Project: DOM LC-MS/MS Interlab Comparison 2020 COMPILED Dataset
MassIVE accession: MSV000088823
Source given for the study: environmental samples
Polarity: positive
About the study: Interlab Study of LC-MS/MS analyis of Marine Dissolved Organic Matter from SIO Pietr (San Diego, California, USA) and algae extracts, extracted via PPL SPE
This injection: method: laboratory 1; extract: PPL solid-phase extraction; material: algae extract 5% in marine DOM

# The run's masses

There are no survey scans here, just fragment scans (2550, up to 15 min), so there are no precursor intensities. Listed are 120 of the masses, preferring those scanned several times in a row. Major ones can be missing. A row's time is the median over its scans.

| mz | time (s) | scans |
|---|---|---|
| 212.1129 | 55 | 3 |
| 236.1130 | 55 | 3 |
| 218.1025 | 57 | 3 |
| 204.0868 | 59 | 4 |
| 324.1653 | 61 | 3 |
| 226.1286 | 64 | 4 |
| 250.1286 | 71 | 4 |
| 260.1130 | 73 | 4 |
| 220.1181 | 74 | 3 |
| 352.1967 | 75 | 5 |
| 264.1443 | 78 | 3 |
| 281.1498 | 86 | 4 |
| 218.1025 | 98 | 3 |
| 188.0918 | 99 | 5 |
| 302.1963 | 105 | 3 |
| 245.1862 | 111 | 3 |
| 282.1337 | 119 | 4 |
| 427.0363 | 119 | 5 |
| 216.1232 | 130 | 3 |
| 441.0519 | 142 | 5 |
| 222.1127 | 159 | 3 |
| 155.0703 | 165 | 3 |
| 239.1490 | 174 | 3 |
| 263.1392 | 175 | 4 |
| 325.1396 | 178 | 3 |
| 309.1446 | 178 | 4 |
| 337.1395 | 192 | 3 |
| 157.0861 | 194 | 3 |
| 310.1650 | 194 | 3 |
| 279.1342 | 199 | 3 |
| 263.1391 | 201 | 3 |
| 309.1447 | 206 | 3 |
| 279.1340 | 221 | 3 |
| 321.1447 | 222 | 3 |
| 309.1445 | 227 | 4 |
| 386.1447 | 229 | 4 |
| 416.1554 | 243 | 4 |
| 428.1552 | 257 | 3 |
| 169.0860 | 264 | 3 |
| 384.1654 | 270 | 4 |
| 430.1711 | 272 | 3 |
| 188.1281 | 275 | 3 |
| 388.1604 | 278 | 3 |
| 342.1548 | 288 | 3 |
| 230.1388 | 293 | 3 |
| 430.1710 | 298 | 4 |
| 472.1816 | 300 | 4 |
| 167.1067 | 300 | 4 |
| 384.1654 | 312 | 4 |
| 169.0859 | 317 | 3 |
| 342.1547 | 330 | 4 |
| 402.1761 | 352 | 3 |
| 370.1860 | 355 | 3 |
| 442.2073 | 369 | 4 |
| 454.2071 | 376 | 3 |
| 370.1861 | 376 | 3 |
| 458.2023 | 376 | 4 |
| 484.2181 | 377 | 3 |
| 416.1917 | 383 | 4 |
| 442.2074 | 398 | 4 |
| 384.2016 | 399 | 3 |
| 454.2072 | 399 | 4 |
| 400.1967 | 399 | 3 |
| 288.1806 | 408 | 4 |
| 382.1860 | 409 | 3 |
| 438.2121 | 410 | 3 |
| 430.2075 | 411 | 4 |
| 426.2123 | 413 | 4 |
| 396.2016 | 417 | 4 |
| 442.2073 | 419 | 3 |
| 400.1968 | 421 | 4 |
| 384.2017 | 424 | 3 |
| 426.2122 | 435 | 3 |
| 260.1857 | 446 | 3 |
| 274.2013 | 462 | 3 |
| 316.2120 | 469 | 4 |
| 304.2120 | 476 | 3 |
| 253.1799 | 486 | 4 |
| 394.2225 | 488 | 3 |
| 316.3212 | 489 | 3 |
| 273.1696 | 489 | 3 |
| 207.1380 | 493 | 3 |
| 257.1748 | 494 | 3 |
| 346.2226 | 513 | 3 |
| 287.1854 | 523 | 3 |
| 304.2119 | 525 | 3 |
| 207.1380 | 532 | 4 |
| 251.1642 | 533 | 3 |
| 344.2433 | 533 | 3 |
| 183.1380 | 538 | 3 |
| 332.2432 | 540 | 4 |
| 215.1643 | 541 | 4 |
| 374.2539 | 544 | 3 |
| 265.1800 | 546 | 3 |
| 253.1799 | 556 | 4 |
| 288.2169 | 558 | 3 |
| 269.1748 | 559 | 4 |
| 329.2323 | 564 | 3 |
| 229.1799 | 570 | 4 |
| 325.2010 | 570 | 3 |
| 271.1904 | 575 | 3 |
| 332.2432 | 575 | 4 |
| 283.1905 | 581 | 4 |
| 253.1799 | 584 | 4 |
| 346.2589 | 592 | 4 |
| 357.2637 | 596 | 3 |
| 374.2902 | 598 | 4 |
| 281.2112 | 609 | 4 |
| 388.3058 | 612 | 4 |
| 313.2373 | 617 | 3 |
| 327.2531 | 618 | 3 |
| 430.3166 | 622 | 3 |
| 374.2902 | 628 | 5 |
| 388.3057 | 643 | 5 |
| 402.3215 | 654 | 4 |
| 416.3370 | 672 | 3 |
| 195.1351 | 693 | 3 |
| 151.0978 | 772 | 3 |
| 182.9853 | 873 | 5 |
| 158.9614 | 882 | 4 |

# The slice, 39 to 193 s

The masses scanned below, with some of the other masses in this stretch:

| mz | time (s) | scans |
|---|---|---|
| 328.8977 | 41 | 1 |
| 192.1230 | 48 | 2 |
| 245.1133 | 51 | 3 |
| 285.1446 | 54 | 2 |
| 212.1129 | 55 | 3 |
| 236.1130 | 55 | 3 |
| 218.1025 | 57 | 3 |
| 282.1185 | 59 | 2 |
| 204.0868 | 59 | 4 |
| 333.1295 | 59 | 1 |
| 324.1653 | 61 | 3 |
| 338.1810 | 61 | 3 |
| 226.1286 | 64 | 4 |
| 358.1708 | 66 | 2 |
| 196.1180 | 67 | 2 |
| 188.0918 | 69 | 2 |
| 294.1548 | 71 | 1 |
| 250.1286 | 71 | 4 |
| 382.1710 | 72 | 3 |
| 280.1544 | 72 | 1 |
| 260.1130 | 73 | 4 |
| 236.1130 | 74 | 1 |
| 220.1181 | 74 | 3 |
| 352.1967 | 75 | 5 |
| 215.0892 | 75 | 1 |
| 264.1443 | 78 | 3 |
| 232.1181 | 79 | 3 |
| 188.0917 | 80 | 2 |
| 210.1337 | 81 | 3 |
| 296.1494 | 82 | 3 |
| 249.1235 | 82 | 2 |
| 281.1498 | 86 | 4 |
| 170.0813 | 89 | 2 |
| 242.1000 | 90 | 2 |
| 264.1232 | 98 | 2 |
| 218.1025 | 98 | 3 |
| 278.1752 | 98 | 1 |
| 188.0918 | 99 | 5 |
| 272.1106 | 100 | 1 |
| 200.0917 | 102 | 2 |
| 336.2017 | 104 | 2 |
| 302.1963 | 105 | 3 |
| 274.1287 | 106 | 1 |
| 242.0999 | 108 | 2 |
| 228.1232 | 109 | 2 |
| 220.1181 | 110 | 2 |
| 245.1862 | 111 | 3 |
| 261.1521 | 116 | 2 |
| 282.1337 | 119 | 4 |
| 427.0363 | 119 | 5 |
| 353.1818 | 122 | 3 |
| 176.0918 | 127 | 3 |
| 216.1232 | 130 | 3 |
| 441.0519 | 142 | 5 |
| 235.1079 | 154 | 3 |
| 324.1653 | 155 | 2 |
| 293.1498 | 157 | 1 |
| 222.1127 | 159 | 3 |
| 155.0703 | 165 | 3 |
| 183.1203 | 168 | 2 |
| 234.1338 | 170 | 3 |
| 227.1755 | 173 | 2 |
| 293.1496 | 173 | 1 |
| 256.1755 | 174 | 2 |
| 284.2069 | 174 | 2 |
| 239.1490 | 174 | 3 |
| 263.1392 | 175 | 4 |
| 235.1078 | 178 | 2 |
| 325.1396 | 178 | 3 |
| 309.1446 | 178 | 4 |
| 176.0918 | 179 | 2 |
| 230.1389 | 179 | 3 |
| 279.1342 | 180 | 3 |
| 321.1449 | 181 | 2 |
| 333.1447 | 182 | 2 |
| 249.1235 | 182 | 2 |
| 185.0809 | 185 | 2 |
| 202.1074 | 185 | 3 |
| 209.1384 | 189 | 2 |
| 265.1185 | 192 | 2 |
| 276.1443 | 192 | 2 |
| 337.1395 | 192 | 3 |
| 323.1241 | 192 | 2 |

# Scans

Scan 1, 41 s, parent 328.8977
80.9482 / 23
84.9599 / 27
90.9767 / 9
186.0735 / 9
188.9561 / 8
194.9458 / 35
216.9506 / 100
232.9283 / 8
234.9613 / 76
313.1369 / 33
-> Likely inorganic or metal-containing ion.

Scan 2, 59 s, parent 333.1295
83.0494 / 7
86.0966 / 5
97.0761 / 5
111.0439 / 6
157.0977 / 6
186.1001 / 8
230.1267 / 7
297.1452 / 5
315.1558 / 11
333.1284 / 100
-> Neutral losses: C6H8O6 to 157.0977. Low-mass fragments fit 157.0977 C7H13N2O2+, 111.0439 C6H7O2+, 97.0761 C5H9N2+, 86.0966 C5H12N+, 83.0494 C5H7O+. Commonly read as 86.0966 (leucine or isoleucine immonium), though other structures fit.

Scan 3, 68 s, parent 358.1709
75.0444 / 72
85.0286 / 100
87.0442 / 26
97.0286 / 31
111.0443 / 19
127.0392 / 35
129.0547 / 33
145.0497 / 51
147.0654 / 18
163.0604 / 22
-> Likely formula C13H24O10 ([M+NH4]+, ion C13H28NO10+).
Annotated peaks:
- 75.0444: C3H7O2+
- 85.0286: C4H5O2+
- 87.0442: C4H7O2+
- 97.0286: C5H5O2+
- 111.0443: C6H7O2+
- 127.0392: C6H7O3+
- 129.0547: C6H9O3+
- 145.0497: C6H9O4+
- 147.0654: C6H11O4+
- 163.0604: C6H11O5+

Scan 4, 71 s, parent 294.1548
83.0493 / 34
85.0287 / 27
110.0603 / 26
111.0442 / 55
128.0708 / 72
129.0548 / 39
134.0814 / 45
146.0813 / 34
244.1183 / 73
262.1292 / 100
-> Composition C12H24NO7+; not identified further.
Annotated peaks:
- 83.0493: C5H7O+
- 85.0287: C4H5O2+
- 110.0603: C6H8NO+
- 111.0442: C6H7O2+
- 128.0708: C6H10NO2+
- 129.0548: C6H9O3+
- 134.0814: C5H12NO3+
- 146.0813: C6H12NO3+
- 244.1183: C11H18NO5+
- 262.1292: C11H20NO6+

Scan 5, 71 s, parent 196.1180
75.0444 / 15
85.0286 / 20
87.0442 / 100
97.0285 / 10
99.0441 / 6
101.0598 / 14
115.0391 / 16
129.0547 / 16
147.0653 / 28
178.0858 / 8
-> Likely formula C7H14O5 ([M+NH4]+, ion C7H18NO5+). Likely class: Organooxygen compounds.
Annotated peaks:
- 75.0444: C3H7O2+
- 85.0286: C4H5O2+
- 87.0442: C4H7O2+
- 97.0285: C5H5O2+
- 99.0441: C5H7O2+
- 101.0598: C5H9O2+
- 115.0391: C5H7O3+
- 129.0547: C6H9O3+
- 147.0653: C6H11O4+
Chance of each structure for C7H14O5 [M+NH4]+:
- 2-(dimethoxymethyl)oxolane-3,4-diol, COC(OC)C1OCC(O)C1O, p=0.04
- 5-(hydroxymethyl)-2,4-dimethoxyoxolan-3-ol, COC1OC(CO)C(OC)C1O, p=0.03
- 2-(hydroxymethyl)-4,5-dimethoxyoxolan-3-ol, COC1OC(CO)C(O)C1OC, p=0.03
- not listed, p=0.90

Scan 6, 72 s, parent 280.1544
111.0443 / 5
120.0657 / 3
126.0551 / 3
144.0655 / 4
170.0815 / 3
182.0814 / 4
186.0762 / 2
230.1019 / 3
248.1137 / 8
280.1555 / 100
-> Tentative composition C15H22NO4+.
Annotated peaks:
- 111.0443: C6H7O2+
- 120.0657: C4H10NO3+
- 126.0551: C6H8NO2+
- 144.0655: C6H10NO3+
- 170.0815: C8H12NO3+
- 182.0814: C9H12NO3+
- 186.0762: C8H12NO4+
- 280.1555: C15H22NO4+ precursor

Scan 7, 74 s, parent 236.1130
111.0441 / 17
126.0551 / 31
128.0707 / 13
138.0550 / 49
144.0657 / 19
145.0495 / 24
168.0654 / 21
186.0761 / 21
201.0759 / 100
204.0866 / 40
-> Likely formula C9H17NO6 ([M+H]+, ion C9H18NO6+).
Annotated peaks:
- 111.0441: C6H7O2+
- 126.0551: C6H8NO2+
- 128.0707: C6H10NO2+
- 138.0550: C7H8NO2+
- 144.0657: C6H10NO3+
- 145.0495: C6H9O4+
- 168.0654: C8H10NO3+
- 186.0761: C8H12NO4+
- 201.0759: C9H13O5+
- 204.0866: C8H14NO5+

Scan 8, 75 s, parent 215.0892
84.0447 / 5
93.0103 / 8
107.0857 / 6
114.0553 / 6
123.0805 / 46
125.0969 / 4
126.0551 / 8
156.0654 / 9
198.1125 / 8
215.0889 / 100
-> Likely formula C8H16O5 ([M+Na]+, ion C8H16NaO5+). Likely class: Organooxygen compounds. This ion alone may not settle the call.
Annotated peaks:
- 107.0857: C8H11+
- 123.0805: C8H11O+
- 215.0889: C8H16NaO5+ precursor

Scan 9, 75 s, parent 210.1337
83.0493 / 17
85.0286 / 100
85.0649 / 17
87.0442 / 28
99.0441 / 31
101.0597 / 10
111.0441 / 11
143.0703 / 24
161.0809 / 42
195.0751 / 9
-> Composition C8H20NO5+; not identified further.
Annotated peaks:
- 83.0493: C5H7O+
- 85.0286: C4H5O2+
- 85.0649: C5H9O+
- 87.0442: C4H7O2+
- 99.0441: C5H7O2+
- 101.0597: C5H9O2+
- 111.0441: C6H7O2+
- 143.0703: C7H11O3+
- 161.0809: C7H13O4+

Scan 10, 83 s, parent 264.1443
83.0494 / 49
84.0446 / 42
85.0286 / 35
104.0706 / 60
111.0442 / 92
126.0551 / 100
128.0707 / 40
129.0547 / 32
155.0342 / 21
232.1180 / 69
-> Likely formula C11H21NO6 ([M+H]+, ion C11H22NO6+).
Annotated peaks:
- 83.0494: C5H7O+
- 84.0446: C4H6NO+
- 85.0286: C4H5O2+
- 104.0706: C4H10NO2+
- 111.0442: C6H7O2+
- 126.0551: C6H8NO2+
- 128.0707: C6H10NO2+
- 129.0547: C6H9O3+
- 232.1180: C10H18NO5+

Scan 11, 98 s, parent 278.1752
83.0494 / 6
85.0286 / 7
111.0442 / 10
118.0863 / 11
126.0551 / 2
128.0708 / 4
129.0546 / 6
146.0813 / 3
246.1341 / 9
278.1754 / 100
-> Composition C16H24NO3+; not identified further.
Annotated peaks:
- 83.0494: C5H7O+
- 85.0286: C4H5O2+
- 111.0442: C6H7O2+
- 118.0863: C5H12NO2+
- 126.0551: C6H8NO2+
- 128.0708: C6H10NO2+
- 129.0546: C6H9O3+
- 146.0813: C6H12NO3+
- 278.1754: C16H24NO3+ precursor

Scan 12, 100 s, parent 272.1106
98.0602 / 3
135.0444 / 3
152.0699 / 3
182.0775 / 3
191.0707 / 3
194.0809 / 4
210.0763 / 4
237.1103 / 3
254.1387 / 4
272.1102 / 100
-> Composition C10H19NNaO6+; not identified further. This ion alone may not settle the call.

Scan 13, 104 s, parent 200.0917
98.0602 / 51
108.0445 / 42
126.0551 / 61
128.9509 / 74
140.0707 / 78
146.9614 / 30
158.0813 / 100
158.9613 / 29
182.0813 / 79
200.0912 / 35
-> Composition C9H14NO4+; not identified further.
Annotated peaks:
- 98.0602: C5H8NO+
- 108.0445: C6H6NO+
- 126.0551: C6H8NO2+
- 140.0707: C7H10NO2+
- 158.0813: C7H12NO3+
- 182.0813: C9H12NO3+
- 200.0912: C9H14NO4+ precursor

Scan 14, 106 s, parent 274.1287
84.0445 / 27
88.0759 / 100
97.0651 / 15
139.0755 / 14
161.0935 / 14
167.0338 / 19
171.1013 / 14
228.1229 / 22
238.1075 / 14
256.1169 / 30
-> Likely formula C12H19NO6 ([M+H]+, ion C12H20NO6+).
Annotated peaks:
- 84.0445: C4H6NO+
- 88.0759: C4H10NO+
- 97.0651: C6H9O+
- 139.0755: C8H11O2+
- 171.1013: C9H15O3+
- 228.1229: C11H18NO4+
- 238.1075: C12H16NO4+

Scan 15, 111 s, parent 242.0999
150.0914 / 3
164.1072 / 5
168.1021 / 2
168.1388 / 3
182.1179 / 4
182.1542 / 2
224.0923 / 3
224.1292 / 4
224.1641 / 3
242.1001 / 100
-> Composition C9H17NNaO5+; not identified further. This ion alone may not settle the call.

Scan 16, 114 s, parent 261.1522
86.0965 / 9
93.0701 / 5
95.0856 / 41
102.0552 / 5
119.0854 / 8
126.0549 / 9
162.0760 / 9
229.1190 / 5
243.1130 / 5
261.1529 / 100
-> Low-mass fragments fit 95.0856 C7H11+.

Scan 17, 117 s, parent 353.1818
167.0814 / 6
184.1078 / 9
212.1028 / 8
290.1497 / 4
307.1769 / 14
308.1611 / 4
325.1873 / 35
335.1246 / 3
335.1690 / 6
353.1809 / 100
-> Composition C16H25N4O5+; not identified further.
Annotated peaks:
- 167.0814: C8H11N2O2+
- 184.1078: C8H14N3O2+
- 212.1028: C9H14N3O3+
- 290.1497: C15H20N3O3+
- 307.1769: C15H23N4O3+
- 308.1611: C15H22N3O4+
- 325.1873: C15H25N4O4+
- 353.1809: C16H25N4O5+ precursor

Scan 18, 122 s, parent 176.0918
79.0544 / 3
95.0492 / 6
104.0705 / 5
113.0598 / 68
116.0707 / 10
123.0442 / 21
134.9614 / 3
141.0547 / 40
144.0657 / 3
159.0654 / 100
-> Likely formula C7H10O4 ([M+NH4]+, ion C7H14NO4+).
Annotated peaks:
- 95.0492: C6H7O+
- 113.0598: C6H9O2+
- 123.0442: C7H7O2+
- 141.0547: C7H9O3+
- 159.0654: C7H11O4+

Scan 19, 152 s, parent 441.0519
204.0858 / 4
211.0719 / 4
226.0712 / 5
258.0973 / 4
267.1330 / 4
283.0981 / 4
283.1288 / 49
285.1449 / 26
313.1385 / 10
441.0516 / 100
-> No annotation.

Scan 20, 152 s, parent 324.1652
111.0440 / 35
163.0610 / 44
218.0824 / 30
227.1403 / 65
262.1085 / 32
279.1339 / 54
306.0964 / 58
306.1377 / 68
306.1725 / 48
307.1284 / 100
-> Low-mass fragments fit 111.0440 C6H7O2+.

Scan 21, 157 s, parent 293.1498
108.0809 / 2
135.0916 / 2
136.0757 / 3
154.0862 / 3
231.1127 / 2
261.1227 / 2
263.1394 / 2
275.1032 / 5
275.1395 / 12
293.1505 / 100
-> Composition C15H21N2O4+; not identified further. A better scan would help confirm this.
Annotated peaks:
- 108.0809: C7H10N+
- 135.0916: C8H11N2+
- 136.0757: C8H10NO+
- 154.0862: C8H12NO2+
- 231.1127: C13H15N2O2+
- 261.1227: C14H17N2O3+
- 263.1394: C14H19N2O3+
- 275.1395: C15H19N2O3+
- 293.1505: C15H21N2O4+ precursor

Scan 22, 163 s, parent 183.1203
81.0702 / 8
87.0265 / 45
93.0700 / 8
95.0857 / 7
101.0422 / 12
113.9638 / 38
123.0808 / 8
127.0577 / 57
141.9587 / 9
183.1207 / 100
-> Tentative composition C11H19S+.
Annotated peaks:
- 81.0702: C6H9+
- 87.0265: C4H7S+
- 93.0700: C7H9+
- 95.0857: C7H11+
- 101.0422: C5H9S+
- 127.0577: C7H11S+
- 183.1207: C11H19S+ precursor

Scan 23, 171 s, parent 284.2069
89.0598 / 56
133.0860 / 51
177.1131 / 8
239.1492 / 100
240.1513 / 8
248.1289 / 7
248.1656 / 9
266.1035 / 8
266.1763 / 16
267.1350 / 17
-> Likely formula C12H26O6 ([M+NH4]+, ion C12H30NO6+).
Annotated peaks:
- 89.0598: C4H9O2+
- 133.0860: C6H13O3+
- 239.1492: C10H23O6+
Chance of each structure for C12H26O6 [M+NH4]+:
- 3,6,9,12,15-Pentaoxaheptadecan-1-ol, CCOCCOCCOCCOCCOCCO, p=0.41
- not listed, p=0.59

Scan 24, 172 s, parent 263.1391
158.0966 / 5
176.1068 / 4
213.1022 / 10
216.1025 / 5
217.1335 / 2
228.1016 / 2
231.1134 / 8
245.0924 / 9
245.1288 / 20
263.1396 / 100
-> Likely formula C14H18N2O3 ([M+H]+, ion C14H19N2O3+).
Annotated peaks:
- 158.0966: C11H12N+
- 176.1068: C11H14NO+
- 213.1022: C13H13N2O+
- 216.1025: C13H14NO2+
- 217.1335: C13H17N2O+
- 228.1016: C14H14NO2+
- 231.1134: C13H15N2O2+
- 245.1288: C14H17N2O2+
- 263.1396: C14H19N2O3+ precursor

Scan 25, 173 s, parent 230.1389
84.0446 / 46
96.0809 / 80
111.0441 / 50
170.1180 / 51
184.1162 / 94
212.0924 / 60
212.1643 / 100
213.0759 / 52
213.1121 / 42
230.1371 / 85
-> Likely formula C11H19NO4 ([M+H]+, ion C11H20NO4+).
Annotated peaks:
- 84.0446: C4H6NO+
- 96.0809: C6H10N+
- 111.0441: C6H7O2+
- 170.1180: C9H16NO2+
- 213.1121: C11H17O4+
- 230.1371: C11H20NO4+ precursor

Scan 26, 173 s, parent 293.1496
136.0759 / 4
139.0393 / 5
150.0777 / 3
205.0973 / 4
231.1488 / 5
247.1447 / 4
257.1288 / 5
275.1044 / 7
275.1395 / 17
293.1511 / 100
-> Composition C15H21N2O4+; not identified further. A better scan would help confirm this.
Annotated peaks:
- 136.0759: C8H10NO+
- 139.0393: C7H7O3+
- 205.0973: C11H13N2O2+
- 231.1488: C14H19N2O+
- 247.1447: C14H19N2O2+
- 257.1288: C15H17N2O2+
- 275.1395: C15H19N2O3+
- 293.1511: C15H21N2O4+ precursor

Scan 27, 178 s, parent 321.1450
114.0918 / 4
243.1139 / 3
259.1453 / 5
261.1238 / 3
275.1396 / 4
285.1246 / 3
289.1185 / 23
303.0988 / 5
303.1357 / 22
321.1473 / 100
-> Neutral losses: H2O to 303.1357, CH4O to 289.1185, 2 H2O to 285.1246, CH2O2 to 275.1396. Low-mass fragments fit 114.0918 C6H12NO+.

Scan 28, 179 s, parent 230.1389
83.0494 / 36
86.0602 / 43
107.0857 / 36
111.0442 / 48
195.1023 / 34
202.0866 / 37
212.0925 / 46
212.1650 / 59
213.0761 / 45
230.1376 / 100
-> Tentative composition C11H20NO4+.
Annotated peaks:
- 83.0494: C5H7O+
- 86.0602: C4H8NO+
- 107.0857: C8H11+
- 111.0442: C6H7O2+
- 195.1023: C11H15O3+
- 230.1376: C11H20NO4+ precursor

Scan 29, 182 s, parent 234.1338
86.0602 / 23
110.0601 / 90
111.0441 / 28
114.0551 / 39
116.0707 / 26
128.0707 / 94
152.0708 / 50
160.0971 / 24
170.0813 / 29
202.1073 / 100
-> [M+H]+ of C10H19NO5; a weak lead is N-(4-hydroxy-5,6-dimethoxy-2-methyloxan-3-yl)acetamide, COC1OC(C)C(NC(C)=O)C(O)C1OC or something close to it.
Annotated peaks:
- 86.0602: C4H8NO+
- 110.0601: C6H8NO+
- 111.0441: C6H7O2+
- 114.0551: C5H8NO2+
- 116.0707: C5H10NO2+
- 128.0707: C6H10NO2+
- 152.0708: C8H10NO2+
- 160.0971: C7H14NO3+
- 170.0813: C8H12NO3+
- 202.1073: C9H16NO4+

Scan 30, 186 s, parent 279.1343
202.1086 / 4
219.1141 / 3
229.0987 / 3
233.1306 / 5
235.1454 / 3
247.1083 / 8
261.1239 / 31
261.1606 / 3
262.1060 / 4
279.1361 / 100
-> Neutral losses: H2O to 261.1239, CH4O to 247.1083, C2H4O2 to 219.1141. Tentative formulas, best first: C14H19N2O4+ 0.95. The first would be C14H18N2O4 as [M+H]+. Under C14H19N2O4+: peaks explained: 261.1239 C14H17N2O3+, 247.1083 C13H15N2O3+, 202.1086 C9H16NO4+.

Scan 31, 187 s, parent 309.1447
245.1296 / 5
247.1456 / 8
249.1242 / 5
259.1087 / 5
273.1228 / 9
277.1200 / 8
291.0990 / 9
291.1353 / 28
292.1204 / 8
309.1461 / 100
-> Composition C15H21N2O5+; not identified further.

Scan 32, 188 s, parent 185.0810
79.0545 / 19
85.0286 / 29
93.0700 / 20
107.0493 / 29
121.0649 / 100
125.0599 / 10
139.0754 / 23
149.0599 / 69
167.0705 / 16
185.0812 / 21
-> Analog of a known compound (CC=CC(CC(=O)O)CC(=O)O); mass difference +12.0000, +C. Ion C9H13O4+, neutral C9H12O4. The scaffold is a hypothesis.
Annotated peaks:
- 79.0545: C6H7+
- 85.0286: C4H5O2+
- 93.0700: C7H9+
- 107.0493: C7H7O+
- 121.0649: C8H9O+
- 125.0599: C7H9O2+
- 139.0754: C8H11O2+
- 149.0599: C9H9O2+
- 167.0705: C9H11O3+
- 185.0812: C9H13O4+ precursor

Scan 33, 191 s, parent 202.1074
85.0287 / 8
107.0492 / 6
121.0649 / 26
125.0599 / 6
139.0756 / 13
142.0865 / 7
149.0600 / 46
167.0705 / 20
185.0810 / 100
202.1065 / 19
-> Composition C9H16NO4+; not identified further.
Annotated peaks:
- 85.0287: C4H5O2+
- 107.0492: C7H7O+
- 121.0649: C8H9O+
- 125.0599: C7H9O2+
- 139.0756: C8H11O2+
- 142.0865: C7H12NO2+
- 149.0600: C9H9O2+
- 167.0705: C9H11O3+
- 185.0810: C9H13O4+
- 202.1065: C9H16NO4+ precursor

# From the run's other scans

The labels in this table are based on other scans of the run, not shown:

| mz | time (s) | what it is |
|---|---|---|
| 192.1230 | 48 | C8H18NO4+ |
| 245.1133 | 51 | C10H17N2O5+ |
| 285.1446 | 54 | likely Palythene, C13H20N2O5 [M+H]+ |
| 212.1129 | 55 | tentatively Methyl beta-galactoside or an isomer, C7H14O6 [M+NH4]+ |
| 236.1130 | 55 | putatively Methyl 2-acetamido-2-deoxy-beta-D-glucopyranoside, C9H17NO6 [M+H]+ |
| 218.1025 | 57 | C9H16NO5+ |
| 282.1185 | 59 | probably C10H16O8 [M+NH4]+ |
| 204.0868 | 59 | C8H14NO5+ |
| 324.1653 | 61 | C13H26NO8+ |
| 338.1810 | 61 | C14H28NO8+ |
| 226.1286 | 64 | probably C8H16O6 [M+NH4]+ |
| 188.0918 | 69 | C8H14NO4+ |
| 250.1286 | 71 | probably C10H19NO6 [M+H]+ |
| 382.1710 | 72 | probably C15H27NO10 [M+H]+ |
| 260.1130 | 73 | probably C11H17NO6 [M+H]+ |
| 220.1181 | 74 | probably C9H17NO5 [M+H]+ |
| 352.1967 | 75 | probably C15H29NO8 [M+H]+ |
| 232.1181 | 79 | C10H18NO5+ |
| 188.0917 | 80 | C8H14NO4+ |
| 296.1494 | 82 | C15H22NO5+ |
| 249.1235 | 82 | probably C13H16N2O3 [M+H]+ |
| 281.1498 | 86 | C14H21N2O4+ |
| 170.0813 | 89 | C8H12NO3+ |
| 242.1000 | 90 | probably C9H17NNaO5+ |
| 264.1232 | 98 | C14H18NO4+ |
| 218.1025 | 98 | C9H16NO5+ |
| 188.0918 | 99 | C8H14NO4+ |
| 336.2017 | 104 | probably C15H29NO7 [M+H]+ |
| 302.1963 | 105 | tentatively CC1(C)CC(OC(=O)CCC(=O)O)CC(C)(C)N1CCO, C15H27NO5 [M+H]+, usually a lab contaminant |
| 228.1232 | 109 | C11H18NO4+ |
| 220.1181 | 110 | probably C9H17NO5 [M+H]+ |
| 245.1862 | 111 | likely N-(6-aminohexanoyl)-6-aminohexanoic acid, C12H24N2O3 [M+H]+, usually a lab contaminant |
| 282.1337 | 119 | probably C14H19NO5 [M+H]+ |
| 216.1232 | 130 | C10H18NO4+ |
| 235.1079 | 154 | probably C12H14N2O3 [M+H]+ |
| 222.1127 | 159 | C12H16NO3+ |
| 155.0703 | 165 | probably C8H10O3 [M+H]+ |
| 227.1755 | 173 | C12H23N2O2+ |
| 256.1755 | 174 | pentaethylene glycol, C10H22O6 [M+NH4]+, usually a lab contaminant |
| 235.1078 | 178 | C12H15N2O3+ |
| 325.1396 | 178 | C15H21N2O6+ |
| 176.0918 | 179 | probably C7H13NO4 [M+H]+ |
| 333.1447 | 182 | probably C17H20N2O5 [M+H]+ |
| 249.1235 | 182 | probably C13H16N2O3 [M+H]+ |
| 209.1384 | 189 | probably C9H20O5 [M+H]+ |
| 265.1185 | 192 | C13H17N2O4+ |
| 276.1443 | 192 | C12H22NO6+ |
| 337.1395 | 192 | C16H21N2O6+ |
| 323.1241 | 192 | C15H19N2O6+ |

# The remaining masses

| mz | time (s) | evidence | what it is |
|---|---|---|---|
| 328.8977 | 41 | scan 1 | probably an inorganic or metal-containing ion |
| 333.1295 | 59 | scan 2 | not assigned |
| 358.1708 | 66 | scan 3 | probably C13H24O10 [M+NH4]+ |
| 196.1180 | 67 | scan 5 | probably C7H14O5 [M+NH4]+ |
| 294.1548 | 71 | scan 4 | C12H24NO7+ |
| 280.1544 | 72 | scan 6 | tentatively C15H22NO4+ |
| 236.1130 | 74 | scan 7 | probably C9H17NO6 [M+H]+ |
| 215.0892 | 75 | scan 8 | probably C8H16O5 [M+Na]+ |
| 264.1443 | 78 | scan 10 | probably C11H21NO6 [M+H]+ |
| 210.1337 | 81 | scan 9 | C8H20NO5+ |
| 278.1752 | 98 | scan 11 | C16H24NO3+ |
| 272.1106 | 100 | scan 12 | probably C10H19NNaO6+ |
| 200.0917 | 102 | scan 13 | C9H14NO4+ |
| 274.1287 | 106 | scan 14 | probably C12H19NO6 [M+H]+ |
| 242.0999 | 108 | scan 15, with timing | probably [M+Na]+ of the molecule that gives 220.1181 (C9H17NO5) |
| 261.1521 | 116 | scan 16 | not assigned |
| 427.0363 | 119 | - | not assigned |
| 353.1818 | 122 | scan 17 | C16H25N4O5+ |
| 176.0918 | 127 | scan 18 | probably C7H10O4 [M+NH4]+ |
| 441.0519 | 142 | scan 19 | not assigned |
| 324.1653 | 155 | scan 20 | not assigned |
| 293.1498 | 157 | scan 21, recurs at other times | probably C15H21N2O4+ (perhaps background, or a peak's tail) |
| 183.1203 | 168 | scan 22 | tentatively C11H19S+ |
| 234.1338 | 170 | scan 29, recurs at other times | tentatively N-(4-hydroxy-5,6-dimethoxy-2-methyloxan-3-yl)acetamide or an isomer, C10H19NO5 [M+H]+ (perhaps background, or a peak's tail) |
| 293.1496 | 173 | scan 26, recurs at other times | probably C15H21N2O4+ (perhaps background, or a peak's tail) |
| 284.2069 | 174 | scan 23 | probably C12H26O6 [M+NH4]+ |
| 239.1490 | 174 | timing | probably [M+H]+ of the molecule that gives 256.1755 (pentaethylene glycol), usually a lab contaminant |
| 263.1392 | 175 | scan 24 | probably C14H18N2O3 [M+H]+ |
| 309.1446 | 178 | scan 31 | probably C15H21N2O5+ |
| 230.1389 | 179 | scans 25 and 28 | probably C11H19NO4 [M+H]+ |
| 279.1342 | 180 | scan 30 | not assigned |
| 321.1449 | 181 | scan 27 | not assigned |
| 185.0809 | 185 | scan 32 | C9H13O4+ |
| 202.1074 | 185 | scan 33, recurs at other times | C9H16NO4+ (perhaps background, or a peak's tail) |

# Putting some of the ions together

- At 110 s, 2 masses probably come from one molecule, C9H17NO5: 220.1181 [M+H]+ and 242.0999 [M+Na]+.
- At 174 s, 2 masses probably come from one molecule, pentaethylene glycol (C10H22O6), usually a lab contaminant: 256.1755 [M+NH4]+ and 239.1490 [M+H]+.